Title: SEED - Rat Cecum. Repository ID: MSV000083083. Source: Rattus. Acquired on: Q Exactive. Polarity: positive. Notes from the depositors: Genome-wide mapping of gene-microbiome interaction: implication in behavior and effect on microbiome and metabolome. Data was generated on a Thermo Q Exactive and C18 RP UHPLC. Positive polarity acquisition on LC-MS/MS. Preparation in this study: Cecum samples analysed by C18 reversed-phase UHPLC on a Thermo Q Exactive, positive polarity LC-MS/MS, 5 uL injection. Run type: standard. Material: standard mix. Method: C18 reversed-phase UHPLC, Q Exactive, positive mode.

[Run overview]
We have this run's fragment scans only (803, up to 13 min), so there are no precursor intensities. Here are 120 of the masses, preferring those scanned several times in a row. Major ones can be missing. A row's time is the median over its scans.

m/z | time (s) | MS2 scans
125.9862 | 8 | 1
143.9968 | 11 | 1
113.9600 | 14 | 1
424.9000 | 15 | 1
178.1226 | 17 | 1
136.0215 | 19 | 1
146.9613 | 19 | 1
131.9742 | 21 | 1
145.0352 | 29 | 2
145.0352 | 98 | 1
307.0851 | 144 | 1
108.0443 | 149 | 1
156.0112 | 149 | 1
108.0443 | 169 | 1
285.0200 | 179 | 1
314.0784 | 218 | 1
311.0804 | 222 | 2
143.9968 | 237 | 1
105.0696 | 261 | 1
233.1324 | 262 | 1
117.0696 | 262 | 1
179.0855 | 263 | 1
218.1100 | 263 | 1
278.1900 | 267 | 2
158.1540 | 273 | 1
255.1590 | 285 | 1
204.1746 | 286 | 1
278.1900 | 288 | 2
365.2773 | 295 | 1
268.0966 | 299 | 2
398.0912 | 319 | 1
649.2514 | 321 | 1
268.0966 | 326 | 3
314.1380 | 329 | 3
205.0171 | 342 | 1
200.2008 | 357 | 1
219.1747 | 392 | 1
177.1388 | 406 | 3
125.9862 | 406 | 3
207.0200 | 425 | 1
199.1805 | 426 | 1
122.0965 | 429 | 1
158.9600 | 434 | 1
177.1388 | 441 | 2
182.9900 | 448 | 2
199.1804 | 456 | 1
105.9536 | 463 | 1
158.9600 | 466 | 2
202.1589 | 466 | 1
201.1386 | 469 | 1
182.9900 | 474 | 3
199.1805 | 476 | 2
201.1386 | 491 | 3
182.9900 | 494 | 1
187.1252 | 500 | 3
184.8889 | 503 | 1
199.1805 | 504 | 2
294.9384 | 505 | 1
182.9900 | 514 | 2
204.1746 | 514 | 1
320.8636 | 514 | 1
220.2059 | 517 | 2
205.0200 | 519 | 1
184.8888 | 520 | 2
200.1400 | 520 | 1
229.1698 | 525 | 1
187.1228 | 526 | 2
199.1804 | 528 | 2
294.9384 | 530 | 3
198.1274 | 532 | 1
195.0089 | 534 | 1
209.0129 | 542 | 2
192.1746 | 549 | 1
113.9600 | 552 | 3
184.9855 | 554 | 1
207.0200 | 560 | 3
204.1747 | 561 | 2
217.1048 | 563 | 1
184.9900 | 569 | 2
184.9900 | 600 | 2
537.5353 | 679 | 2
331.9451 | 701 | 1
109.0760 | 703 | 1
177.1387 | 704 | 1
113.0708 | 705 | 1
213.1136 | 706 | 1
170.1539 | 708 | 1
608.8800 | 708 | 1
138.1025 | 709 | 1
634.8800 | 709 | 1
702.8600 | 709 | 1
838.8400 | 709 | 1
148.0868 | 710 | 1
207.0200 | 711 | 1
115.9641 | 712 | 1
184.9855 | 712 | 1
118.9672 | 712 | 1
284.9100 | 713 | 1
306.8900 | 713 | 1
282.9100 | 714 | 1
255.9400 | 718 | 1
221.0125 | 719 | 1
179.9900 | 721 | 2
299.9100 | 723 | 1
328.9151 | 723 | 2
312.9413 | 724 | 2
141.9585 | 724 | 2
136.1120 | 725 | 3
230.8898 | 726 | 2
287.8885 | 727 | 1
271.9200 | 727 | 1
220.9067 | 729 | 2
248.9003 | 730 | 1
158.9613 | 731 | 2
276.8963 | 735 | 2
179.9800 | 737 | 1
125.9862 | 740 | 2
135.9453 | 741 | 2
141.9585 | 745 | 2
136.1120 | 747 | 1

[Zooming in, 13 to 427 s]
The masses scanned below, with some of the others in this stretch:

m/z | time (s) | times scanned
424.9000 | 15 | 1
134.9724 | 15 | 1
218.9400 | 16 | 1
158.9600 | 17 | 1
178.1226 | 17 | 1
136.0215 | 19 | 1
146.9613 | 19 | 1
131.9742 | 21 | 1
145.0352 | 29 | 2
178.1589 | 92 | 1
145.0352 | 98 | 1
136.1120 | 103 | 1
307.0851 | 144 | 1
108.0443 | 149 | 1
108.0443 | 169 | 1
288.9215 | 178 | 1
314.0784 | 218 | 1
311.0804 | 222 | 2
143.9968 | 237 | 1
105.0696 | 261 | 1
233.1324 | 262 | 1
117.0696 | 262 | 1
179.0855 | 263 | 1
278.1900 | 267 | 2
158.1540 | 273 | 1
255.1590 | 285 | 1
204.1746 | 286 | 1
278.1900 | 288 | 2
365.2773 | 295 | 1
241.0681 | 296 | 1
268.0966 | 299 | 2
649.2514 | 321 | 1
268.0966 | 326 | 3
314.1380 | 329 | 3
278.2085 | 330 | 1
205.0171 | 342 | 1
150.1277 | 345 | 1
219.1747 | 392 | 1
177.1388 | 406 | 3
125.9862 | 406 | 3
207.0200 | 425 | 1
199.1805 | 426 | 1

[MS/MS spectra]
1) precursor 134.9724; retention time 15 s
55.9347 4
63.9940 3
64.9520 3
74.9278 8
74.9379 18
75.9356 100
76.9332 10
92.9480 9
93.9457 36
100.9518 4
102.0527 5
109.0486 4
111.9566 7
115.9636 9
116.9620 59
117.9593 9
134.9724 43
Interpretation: Likely inorganic or metal-containing ion. (p = 0.80)

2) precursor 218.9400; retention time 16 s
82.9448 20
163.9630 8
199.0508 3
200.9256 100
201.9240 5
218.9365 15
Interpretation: Likely inorganic or metal-containing ion. (p = 0.80)

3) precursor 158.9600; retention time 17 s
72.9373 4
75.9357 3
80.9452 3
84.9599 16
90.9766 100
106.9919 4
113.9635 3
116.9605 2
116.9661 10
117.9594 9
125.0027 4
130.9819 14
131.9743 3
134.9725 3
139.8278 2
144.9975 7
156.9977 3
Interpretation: Likely inorganic or metal-containing ion. (p = 0.80)

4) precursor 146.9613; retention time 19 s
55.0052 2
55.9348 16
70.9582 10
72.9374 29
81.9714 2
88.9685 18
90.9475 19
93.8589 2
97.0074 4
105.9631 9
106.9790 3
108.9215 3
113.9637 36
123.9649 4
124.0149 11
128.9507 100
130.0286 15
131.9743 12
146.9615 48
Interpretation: Likely inorganic or metal-containing ion. (p = 0.80)

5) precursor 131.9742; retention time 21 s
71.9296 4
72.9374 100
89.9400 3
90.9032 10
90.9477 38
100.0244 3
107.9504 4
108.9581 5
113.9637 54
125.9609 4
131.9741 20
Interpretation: Likely inorganic or metal-containing ion. (p = 0.80)

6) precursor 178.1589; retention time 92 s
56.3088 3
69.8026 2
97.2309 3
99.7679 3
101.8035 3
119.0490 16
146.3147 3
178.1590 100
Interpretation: Tentative composition C12H20N+. This scan alone may not settle the call.

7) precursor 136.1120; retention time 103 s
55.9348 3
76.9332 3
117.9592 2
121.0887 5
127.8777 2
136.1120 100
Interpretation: Ion formula C9H14N+; adduct and structure open.

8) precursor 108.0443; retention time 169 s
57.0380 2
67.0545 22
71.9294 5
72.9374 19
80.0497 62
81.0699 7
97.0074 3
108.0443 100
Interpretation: C6H6NO+; most likely C6H5NO as [M+H]+. No structure assigned. (p = 0.86).
Ranked candidates:
Pyridine-3-carbaldehyde, O=Cc1cccnc1 as [M+H]+: 19%
5-(hydroxymethyl)-1H-pyrrole-2-carbaldehyde, O=Cc1ccc(CO)[nH]1 as [M+H-H2O]+: 3%
3-(hydroxymethyl)-1H-pyrrole-2-carbaldehyde, O=Cc1[nH]ccc1CO as [M+H-H2O]+: 3%
something else: 75%
Peaks:
80.0497 C5H6N+ (CO lost)
108.0443 precursor

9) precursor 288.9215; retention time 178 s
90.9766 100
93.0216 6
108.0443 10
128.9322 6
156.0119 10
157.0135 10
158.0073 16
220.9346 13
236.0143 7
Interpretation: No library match. Formula: undetermined.

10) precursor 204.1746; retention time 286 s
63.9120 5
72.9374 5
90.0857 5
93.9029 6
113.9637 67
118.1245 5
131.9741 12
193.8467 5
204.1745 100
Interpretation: Tentative composition C14H22N+. Another ion of the same compound would help confirm this.

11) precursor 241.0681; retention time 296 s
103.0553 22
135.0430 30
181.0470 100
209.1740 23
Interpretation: [M+Na]+ of C9H14O6; a weak lead is triacetin, CC(=O)OCC(COC(C)=O)OC(C)=O or something close to it. (p = 0.62).
Ranked candidates for C9H14O6 [M+Na]+:
triacetin, CC(=O)OCC(COC(C)=O)OC(C)=O: 49%
something else: 51%
Peaks:
135.0430 C8H7O2+
181.0470 C7H10NaO4+ (C2H4O2 lost)

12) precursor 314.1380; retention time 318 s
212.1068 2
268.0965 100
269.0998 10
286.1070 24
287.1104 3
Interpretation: Likely Coumarin 314, CCOC(=O)c1cc2cc3c4c(c2oc1=O)CCCN4CCC3 (C18H19NO4, [M+H]+). (p = 0.89).
Ranked candidates for C18H19NO4 [M+H]+:
Coumarin 314, CCOC(=O)c1cc2cc3c4c(c2oc1=O)CCCN4CCC3: 89%
something else: 11%
Peaks:
268.0965 C16H14NO3+ (C2H6O lost)
286.1070 C16H16NO4+ (C2H4 lost)

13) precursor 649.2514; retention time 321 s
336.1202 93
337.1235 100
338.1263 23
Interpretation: Tentative composition C36H38N2NaO8+. This scan alone may not settle the call. (p = 0.90).
Peaks:
336.1202 C18H19NNaO4+
337.1235 C24H17O2+

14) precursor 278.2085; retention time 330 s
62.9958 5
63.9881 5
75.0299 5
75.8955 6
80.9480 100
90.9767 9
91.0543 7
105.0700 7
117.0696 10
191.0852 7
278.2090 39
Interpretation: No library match. Formula: undetermined.

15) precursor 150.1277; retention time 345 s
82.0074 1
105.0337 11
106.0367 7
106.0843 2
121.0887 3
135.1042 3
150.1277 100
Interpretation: Tentative composition C10H16N+. This scan alone may not settle the call.

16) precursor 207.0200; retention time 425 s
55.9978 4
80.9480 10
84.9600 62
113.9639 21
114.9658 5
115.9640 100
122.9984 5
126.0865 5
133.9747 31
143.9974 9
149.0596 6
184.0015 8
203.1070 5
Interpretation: Likely inorganic or metal-containing ion. (p = 0.80)

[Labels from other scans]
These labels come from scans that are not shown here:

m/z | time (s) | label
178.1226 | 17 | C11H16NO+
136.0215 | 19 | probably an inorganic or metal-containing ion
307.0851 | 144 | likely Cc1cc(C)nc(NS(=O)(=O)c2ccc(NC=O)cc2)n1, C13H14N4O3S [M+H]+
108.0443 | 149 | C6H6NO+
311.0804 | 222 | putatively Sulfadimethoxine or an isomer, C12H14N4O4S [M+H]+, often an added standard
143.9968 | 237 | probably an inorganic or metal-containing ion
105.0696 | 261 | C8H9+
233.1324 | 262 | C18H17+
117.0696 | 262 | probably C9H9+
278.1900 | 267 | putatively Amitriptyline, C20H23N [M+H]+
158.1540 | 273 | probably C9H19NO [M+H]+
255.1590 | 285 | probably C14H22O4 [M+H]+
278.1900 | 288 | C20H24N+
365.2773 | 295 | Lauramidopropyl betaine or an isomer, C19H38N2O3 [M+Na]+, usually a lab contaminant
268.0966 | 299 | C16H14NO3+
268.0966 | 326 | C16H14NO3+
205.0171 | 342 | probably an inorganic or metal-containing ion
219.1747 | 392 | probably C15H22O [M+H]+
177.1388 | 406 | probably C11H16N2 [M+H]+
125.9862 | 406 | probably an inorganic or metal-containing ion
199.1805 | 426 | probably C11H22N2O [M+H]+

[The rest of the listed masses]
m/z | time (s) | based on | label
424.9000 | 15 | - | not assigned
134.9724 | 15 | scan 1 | probably an inorganic or metal-containing ion
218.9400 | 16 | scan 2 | probably an inorganic or metal-containing ion
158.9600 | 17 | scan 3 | probably an inorganic or metal-containing ion
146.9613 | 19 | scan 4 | probably an inorganic or metal-containing ion
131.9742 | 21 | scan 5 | probably an inorganic or metal-containing ion
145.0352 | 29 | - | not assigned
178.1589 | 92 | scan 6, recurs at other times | tentatively C12H20N+ (perhaps background, or a peak's tail)
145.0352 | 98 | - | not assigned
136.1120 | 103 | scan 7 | probably C9H14N+
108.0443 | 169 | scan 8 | probably C6H5NO [M+H]+
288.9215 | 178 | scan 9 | not assigned
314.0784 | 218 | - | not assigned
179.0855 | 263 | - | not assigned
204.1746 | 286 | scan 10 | tentatively C14H22N+
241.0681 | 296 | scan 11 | tentatively triacetin or an isomer, C9H14O6 [M+Na]+
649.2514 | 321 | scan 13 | tentatively C36H38N2NaO8+
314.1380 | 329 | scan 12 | likely Coumarin 314, C18H19NO4 [M+H]+, usually a lab contaminant
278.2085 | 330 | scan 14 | not assigned
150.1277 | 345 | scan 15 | tentatively C10H16N+
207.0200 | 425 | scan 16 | probably an inorganic or metal-containing ion